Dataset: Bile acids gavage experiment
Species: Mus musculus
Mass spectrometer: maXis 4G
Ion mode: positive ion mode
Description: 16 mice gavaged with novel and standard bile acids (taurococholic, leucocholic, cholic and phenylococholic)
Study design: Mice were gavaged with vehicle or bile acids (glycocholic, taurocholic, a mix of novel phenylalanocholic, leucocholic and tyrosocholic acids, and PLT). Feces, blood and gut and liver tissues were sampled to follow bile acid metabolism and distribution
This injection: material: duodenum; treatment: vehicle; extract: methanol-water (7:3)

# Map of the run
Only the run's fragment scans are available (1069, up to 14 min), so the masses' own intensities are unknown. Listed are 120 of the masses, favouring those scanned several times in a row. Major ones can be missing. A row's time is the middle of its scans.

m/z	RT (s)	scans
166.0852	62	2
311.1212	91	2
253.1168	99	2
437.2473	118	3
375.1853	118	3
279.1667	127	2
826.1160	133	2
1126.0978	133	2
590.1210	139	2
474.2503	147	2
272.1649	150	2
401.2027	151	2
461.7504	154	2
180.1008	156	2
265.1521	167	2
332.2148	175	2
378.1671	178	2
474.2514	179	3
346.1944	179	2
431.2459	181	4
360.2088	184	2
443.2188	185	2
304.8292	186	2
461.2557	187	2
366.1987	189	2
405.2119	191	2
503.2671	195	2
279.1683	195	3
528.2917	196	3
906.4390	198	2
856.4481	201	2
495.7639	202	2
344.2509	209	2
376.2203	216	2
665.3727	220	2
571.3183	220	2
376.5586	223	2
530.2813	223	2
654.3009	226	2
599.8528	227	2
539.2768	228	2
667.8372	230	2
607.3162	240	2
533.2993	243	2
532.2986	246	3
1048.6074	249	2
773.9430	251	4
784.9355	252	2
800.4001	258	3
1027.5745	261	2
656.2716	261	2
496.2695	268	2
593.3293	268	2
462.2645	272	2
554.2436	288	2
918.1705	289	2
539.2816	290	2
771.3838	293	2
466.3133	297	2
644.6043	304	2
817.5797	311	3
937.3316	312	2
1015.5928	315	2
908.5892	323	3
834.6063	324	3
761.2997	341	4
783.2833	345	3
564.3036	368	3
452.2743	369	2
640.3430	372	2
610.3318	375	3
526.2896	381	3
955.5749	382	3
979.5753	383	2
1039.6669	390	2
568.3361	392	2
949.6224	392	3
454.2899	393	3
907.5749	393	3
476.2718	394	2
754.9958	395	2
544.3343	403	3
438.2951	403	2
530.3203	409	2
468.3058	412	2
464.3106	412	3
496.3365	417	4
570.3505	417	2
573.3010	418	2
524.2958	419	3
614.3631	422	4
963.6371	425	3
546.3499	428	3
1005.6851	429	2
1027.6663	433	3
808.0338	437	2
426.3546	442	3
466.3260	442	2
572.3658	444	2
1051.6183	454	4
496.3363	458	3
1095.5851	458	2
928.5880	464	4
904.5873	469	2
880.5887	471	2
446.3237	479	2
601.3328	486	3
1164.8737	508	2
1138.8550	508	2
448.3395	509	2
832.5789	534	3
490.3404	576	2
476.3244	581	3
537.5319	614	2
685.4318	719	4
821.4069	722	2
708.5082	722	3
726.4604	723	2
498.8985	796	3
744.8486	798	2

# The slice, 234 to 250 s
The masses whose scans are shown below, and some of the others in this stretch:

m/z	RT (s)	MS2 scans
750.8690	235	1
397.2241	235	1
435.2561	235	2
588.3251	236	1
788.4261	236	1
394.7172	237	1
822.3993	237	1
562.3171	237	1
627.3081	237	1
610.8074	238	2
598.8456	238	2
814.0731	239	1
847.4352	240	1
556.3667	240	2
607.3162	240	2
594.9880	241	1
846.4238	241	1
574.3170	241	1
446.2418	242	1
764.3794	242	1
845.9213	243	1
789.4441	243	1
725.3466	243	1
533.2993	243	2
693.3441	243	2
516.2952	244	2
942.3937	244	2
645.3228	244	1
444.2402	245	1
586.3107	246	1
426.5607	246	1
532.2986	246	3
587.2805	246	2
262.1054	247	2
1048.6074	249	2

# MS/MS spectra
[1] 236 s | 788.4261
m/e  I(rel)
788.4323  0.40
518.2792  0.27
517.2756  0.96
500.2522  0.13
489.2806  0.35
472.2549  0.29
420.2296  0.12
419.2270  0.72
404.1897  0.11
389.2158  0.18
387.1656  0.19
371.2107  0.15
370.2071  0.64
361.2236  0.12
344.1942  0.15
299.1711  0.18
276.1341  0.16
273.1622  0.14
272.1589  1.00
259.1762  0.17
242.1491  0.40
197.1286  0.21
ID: Best ion formula, uncertain: C37H58N9O10+.
Fragment ions: 197.1286 = C10H17N2O2+ | 242.1491 = C11H20N3O3+ | 259.1762 = C11H23N4O3+ | 276.1341 = C14H18N3O3+ | 788.4323 = C37H58N9O10+ precursor

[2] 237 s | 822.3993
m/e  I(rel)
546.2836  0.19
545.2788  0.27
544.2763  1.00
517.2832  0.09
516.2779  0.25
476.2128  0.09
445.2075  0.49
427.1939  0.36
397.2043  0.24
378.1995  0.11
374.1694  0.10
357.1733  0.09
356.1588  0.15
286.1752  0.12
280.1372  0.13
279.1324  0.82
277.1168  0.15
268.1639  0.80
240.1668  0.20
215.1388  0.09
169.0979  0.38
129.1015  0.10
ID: Ion C41H56N7O11+, likely [M+H]+ of C41H55N7O11; structure open.
Fragment ions: 169.0979 = C8H13N2O2+ | 215.1388 = C10H19N2O3+ | 240.1668 = C7H22N5O4+ | 286.1752 = C13H24N3O4+ | 357.1733 = C10H25N6O8+ | 397.2043 = C13H29N6O8+

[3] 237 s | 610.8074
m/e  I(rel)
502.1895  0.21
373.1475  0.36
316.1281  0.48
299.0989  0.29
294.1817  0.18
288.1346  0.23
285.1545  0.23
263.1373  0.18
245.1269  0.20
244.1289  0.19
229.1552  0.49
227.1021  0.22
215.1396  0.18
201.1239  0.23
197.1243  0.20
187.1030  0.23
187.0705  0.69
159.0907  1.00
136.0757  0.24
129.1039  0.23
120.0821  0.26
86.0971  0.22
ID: Low-mass fragments fit 136.0757 C8H10NO+, 86.0971 C5H12N+. Commonly read as 136.0757 (tyrosine immonium), 86.0971 (leucine or isoleucine immonium), though other structures fit. Formula: undetermined. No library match.

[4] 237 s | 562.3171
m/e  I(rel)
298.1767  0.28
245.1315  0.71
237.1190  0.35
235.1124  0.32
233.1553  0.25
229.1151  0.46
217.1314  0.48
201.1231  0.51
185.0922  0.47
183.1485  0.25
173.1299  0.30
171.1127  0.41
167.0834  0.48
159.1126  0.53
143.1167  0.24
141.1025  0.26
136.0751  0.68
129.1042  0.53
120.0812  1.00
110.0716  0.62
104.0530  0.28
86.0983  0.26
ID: Best ion formula, uncertain: C28H44N5O7+. This scan alone may not settle the call.
Fragment ions: 110.0716 = C5H8N3+ | 120.0812 = C8H10N+ | 136.0751 = C8H10NO+ | 141.1025 = C7H13N2O+ | 159.1126 = C7H15N2O2+ | 171.1127 = C8H15N2O2+ | 183.1485 = C10H19N2O+ | 185.0922 = C8H13N2O3+ | 201.1231 = C9H17N2O3+ | 229.1151 = C5H17N4O6+ | 235.1124 = C17H15O+ | 237.1190 = C7H17N4O5+ | 245.1315 = C19H17+ | 298.1767 = C14H24N3O4+

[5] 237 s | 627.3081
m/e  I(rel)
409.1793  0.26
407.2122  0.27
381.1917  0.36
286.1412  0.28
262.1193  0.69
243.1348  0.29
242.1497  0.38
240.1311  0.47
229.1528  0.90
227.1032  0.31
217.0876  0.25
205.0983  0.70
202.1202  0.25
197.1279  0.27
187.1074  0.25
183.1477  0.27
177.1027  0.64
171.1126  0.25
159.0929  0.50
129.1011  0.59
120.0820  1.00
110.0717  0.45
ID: Best ion formula, uncertain: C31H43N6O8+. This scan alone may not settle the call.
Candidates for C31H42N6O8 [M+H]+, with the chance of each: CC(C)CC(NC(=O)C(Cc1ccccc1)NC(=O)CNC(=O)CNC(=O)C(Cc1ccc(O)cc1)NC(=O)C(C)N)C(=O)O 0.10 | CCC(C)C(N)C(=O)NCC(=O)NC(Cc1ccccc1)C(=O)NCC(=O)NC(CO)C(=O)NC(Cc1ccccc1)C(=O)O 0.08 | CC(C)CC(NC(=O)C(Cc1ccccc1)NC(=O)CNC(=O)CNC(=O)C(N)Cc1ccc(O)cc1)C(=O)NC(C)C(=O)O 0.05 | CC(C)CC(NC(=O)C(Cc1ccccc1)NC(=O)CNC(=O)C(CCC(N)=O)NC(=O)C(N)Cc1ccc(O)cc1)C(=O)O 0.03 | CC(C)CC(NC(=O)C(Cc1ccccc1)NC(=O)C(N)CCC(=O)O)C(=O)NC(Cc1ccc(O)cc1)C(=O)NCC(N)=O 0.03 | not listed 0.71
Fragment ions: 110.0717 = C5H8N3+ | 171.1126 = C8H15N2O2+ | 177.1027 = C10H13N2O+ | 187.1074 = C8H15N2O3+ | 197.1279 = C10H17N2O2+ | 217.0876 = C16H11N+• | 240.1311 = C6H18N5O5+ | 242.1497 = C11H20N3O3+ | 262.1193 = C13H16N3O3+

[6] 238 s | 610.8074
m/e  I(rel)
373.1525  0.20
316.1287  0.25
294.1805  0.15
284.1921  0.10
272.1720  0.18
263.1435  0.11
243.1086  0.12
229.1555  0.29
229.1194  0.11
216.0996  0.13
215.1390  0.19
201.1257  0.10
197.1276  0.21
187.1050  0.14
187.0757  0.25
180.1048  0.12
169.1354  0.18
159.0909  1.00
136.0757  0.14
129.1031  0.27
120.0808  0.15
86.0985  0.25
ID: Low-mass fragments fit 159.0909 C10H11N2+, 136.0757 C8H10NO+, 120.0808 C8H10N+. Commonly read as 159.0909 (tryptophan immonium), though other structures fit. Formula: undetermined. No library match.

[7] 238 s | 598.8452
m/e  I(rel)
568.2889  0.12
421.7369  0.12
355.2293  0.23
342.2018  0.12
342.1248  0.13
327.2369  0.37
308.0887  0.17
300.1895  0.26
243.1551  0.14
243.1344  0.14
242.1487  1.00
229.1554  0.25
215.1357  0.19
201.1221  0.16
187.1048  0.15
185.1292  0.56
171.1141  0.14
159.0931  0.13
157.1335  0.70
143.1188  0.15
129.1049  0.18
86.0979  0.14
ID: Low-mass fragments fit 157.1335 C8H17N2O+. Formula: undetermined. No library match.

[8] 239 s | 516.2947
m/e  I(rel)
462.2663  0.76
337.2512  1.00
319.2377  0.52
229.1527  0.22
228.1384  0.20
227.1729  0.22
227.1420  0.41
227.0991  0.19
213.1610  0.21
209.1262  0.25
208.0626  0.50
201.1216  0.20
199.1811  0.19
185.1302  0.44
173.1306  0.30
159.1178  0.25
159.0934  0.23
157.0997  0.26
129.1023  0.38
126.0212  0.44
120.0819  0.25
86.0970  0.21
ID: [M+H]+ of C26H45NO7S; a weak lead is Taurocholic acid, CC(CCC(=O)NCCS(=O)(=O)O)C1CCC2C3C(O)CC4CC(O)CCC4(C)C3CC(O)C12C or something close to it.

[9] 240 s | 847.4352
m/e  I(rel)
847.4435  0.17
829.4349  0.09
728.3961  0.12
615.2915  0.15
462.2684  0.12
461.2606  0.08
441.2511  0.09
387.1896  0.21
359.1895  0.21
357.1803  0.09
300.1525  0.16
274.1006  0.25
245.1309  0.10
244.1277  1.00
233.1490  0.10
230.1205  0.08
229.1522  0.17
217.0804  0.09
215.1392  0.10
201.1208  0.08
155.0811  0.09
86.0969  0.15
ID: Low-mass fragments fit 86.0969 C5H12N+. Formula: undetermined. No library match.

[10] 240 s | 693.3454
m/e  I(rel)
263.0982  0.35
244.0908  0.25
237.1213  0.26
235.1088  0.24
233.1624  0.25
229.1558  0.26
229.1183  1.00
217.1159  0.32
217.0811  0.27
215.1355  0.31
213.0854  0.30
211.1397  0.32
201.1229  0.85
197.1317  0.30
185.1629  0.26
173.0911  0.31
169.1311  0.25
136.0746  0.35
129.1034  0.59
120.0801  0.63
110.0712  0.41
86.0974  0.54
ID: Low-mass fragments fit 120.0801 C8H10N+, 110.0712 C5H8N3+. Commonly read as 120.0801 (phenylalanine immonium), 110.0712 (histidine immonium), though other structures fit. Formula: undetermined. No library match.

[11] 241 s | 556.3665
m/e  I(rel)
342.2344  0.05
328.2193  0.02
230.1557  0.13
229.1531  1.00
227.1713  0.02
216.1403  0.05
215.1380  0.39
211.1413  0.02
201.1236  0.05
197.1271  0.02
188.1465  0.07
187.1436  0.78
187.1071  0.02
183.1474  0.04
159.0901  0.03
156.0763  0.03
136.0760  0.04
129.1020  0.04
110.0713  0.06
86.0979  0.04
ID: Ion C27H50N5O7+, likely [M+H]+ of C27H49N5O7; structure open.
Fragment ions: 110.0713 = C5H8N3+ | 187.1436 = C9H19N2O2+ | 201.1236 = C9H17N2O3+ | 215.1380 = C10H19N2O3+ | 342.2344 = C12H32N5O6+

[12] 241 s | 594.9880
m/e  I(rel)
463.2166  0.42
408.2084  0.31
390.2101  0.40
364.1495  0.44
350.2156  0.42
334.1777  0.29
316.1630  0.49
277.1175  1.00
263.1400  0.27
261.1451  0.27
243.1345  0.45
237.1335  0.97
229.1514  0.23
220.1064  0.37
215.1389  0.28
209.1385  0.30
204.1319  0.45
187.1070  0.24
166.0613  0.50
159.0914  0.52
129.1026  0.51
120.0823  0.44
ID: Low-mass fragments fit 159.0914 C10H11N2+. Commonly read as 159.0914 (tryptophan immonium), though other structures fit. Formula: undetermined. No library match.

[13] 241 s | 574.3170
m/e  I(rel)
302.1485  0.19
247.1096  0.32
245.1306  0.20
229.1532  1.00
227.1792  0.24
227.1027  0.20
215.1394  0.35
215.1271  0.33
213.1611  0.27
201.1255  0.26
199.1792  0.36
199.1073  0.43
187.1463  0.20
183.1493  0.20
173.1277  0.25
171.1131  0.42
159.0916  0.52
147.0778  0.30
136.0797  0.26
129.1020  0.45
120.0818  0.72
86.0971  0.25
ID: Low-mass fragments fit 159.0916 C10H11N2+, 86.0971 C5H12N+. Commonly read as 159.0916 (tryptophan immonium), 86.0971 (leucine or isoleucine immonium), though other structures fit. Formula: undetermined. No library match.

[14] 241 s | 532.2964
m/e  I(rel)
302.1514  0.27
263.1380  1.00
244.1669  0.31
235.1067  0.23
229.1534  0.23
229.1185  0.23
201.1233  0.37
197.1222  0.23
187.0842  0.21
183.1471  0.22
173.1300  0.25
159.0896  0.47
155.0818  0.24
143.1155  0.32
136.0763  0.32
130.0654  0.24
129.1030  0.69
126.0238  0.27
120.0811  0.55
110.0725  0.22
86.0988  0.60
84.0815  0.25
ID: Low-mass fragments fit 155.0818 C7H11N2O2+, 136.0763 C8H10NO+, 130.0654 C9H8N+, 120.0811 C8H10N+, 84.0815 C5H10N+. Commonly read as 136.0763 (tyrosine immonium), 130.0654 (indole methylene), 120.0811 (phenylalanine immonium), though other structures fit. Formula: undetermined. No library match.

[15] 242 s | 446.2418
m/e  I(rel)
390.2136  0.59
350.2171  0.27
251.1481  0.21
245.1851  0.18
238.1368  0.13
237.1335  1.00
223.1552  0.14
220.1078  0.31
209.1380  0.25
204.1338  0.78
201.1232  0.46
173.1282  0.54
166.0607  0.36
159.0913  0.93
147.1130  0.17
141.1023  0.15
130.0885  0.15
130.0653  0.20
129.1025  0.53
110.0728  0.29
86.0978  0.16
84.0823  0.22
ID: Low-mass fragments fit 159.0913 C10H11N2+, 147.1130 C6H15N2O2+, 141.1023 C7H13N2O+, 130.0653 C9H8N+. Commonly read as 159.0913 (tryptophan immonium), 130.0653 (indole methylene), though other structures fit. Formula: undetermined. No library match.

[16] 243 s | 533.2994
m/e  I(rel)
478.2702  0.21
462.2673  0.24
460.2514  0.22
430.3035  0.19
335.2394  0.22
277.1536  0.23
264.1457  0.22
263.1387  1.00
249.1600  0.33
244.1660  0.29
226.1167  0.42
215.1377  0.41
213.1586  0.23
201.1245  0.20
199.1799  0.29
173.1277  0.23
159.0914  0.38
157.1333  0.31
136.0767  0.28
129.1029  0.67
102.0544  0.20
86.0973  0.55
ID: Low-mass fragments fit 159.0914 C10H11N2+, 102.0544 C4H8NO2+. Commonly read as 159.0914 (tryptophan immonium), though other structures fit. Formula: undetermined. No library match.

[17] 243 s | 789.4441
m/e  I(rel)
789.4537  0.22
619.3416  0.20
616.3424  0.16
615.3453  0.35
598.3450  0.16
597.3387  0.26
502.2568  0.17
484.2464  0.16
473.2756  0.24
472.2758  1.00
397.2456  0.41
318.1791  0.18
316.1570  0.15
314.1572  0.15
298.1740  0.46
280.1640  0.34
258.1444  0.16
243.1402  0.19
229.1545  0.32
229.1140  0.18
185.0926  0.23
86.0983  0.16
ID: Ion C38H61N8O10+, likely [M+H]+ of C38H60N8O10; structure open. This scan alone may not settle the call.
Fragment ions: 185.0926 = C8H13N2O3+ | 229.1140 = C5H17N4O6+ | 229.1545 = C11H21N2O3+ | 258.1444 = C11H20N3O4+ | 472.2758 = C21H38N5O7+ | 598.3450 = C28H48N5O9+ (C10H13N3O lost) | 619.3416 = C25H47N8O10+ (C13H14 lost) | 789.4537 = C38H61N8O10+ precursor

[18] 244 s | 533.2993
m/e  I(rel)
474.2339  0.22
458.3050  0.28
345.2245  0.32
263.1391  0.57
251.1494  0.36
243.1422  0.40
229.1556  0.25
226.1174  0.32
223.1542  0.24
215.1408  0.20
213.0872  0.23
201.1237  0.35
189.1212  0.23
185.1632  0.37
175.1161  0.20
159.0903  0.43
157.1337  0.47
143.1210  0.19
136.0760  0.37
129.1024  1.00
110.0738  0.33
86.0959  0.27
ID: Low-mass fragments fit 157.1337 C8H17N2O+, 136.0760 C8H10NO+, 86.0959 C5H12N+. Commonly read as 136.0760 (tyrosine immonium), 86.0959 (leucine or isoleucine immonium), though other structures fit. Formula: undetermined. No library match.

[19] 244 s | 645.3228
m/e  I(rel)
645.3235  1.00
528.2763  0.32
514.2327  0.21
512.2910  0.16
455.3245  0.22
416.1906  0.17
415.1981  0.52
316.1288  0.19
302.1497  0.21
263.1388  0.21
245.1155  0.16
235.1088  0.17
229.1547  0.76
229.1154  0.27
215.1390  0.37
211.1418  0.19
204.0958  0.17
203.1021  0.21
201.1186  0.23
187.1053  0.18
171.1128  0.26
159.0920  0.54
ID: Low-mass fragments fit 171.1128 C8H15N2O2+, 159.0920 C10H11N2+. Commonly read as 159.0920 (tryptophan immonium), though other structures fit. Formula: undetermined. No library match.

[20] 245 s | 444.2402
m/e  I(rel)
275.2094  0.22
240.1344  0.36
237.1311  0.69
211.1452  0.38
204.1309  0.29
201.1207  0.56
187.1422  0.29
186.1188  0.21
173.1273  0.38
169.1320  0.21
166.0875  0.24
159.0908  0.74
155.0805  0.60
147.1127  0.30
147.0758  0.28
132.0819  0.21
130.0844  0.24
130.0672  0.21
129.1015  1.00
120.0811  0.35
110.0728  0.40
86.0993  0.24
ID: Low-mass fragments fit 159.0908 C10H11N2+, 147.1127 C6H15N2O2+, 147.0758 C5H11N2O3+, 120.0811 C8H10N+. Commonly read as 159.0908 (tryptophan immonium), 120.0811 (phenylalanine immonium), though other structures fit. Formula: undetermined. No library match.

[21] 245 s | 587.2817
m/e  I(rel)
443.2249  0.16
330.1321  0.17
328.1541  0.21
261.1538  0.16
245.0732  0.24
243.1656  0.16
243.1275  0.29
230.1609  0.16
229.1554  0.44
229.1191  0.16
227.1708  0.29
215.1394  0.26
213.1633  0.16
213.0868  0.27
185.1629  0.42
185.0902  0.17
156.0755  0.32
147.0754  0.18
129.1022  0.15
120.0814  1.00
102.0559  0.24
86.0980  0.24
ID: Low-mass fragments fit 120.0814 C8H10N+. Commonly read as 120.0814 (phenylalanine immonium), though other structures fit. Formula: undetermined. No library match.

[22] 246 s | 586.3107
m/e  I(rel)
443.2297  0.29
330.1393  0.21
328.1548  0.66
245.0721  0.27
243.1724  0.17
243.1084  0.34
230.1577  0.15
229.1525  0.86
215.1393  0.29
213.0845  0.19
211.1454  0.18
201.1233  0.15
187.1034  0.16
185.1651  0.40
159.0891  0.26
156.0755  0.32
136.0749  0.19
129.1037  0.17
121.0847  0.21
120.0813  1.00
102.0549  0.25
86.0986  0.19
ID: Low-mass fragments fit 120.0813 C8H10N+, 102.0549 C4H8NO2+. Commonly read as 120.0813 (phenylalanine immonium), though other structures fit. Formula: undetermined. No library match.

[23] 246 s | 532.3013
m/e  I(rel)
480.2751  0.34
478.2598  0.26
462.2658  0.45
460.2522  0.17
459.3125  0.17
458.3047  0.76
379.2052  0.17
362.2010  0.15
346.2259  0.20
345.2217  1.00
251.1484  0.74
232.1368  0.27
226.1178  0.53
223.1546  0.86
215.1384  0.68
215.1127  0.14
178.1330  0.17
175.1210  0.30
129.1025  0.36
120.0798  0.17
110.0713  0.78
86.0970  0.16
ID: Neutral losses: C2H2O3 to 458.3047. Low-mass fragments fit 110.0713 C5H8N3+, 86.0970 C5H12N+. Commonly read as 110.0713 (histidine immonium), 86.0970 (leucine or isoleucine immonium), though other structures fit. Formula: undetermined. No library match.

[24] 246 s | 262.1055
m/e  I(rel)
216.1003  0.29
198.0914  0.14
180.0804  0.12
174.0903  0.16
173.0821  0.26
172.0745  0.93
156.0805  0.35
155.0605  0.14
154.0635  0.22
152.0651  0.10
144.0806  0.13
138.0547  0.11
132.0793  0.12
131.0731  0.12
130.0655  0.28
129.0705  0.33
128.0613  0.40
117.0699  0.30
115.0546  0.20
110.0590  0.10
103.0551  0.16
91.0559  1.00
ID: Ion C14H16NO4+, likely [M+H]+ of C14H15NO4; structure open.

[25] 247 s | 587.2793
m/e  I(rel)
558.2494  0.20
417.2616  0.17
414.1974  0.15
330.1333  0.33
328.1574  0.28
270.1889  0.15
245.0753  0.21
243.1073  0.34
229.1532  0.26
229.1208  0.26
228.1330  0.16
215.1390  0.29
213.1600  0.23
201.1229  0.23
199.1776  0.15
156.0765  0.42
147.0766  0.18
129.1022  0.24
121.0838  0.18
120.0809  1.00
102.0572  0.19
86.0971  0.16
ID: Low-mass fragments fit 156.0765 C6H10N3O2+, 147.0766 C5H11N2O3+, 120.0809 C8H10N+, 86.0971 C5H12N+. Commonly read as 120.0809 (phenylalanine immonium), 86.0971 (leucine or isoleucine immonium), though other structures fit. Formula: undetermined. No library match.

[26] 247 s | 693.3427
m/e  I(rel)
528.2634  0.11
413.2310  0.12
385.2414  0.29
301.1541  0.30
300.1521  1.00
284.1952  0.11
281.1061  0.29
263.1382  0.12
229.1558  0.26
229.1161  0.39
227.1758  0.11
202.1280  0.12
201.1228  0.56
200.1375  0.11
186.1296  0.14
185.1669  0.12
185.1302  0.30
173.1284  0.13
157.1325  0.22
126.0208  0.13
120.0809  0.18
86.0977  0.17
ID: Low-mass fragments fit 120.0809 C8H10N+. Commonly read as 120.0809 (phenylalanine immonium), though other structures fit. Formula: undetermined. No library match.

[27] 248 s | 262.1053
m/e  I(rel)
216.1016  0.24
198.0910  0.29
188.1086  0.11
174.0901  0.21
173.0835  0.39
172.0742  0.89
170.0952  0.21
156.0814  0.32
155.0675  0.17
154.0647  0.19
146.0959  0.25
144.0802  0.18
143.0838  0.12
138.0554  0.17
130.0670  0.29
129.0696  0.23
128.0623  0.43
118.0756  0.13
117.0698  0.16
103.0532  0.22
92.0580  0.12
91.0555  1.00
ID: Ion formula C14H16NO4+; adduct and structure open. This scan alone may not settle the call.

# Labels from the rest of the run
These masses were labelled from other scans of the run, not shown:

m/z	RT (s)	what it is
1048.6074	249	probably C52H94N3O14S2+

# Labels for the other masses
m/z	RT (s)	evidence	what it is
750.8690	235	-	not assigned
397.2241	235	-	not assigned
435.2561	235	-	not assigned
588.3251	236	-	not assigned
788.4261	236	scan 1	tentatively C37H58N9O10+
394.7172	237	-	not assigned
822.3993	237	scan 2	probably C41H55N7O11 [M+H]+
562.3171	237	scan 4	tentatively C28H44N5O7+
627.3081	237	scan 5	tentatively C31H43N6O8+
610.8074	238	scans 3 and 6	not assigned
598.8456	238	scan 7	not assigned
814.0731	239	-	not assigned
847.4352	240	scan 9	not assigned
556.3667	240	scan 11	probably C27H49N5O7 [M+H]+
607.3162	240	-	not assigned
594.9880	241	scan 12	not assigned
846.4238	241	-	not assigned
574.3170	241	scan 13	not assigned
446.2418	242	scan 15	not assigned
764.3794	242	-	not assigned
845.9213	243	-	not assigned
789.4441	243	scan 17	probably C38H60N8O10 [M+H]+
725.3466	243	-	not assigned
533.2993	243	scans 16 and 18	not assigned
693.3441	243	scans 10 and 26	not assigned
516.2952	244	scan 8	tentatively Taurocholic acid or an isomer, C26H45NO7S [M+H]+
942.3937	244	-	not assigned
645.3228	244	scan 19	not assigned
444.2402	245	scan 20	not assigned
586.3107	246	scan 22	not assigned
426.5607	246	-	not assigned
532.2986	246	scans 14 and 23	not assigned
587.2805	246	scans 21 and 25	not assigned
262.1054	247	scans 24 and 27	probably C14H15NO4 [M+H]+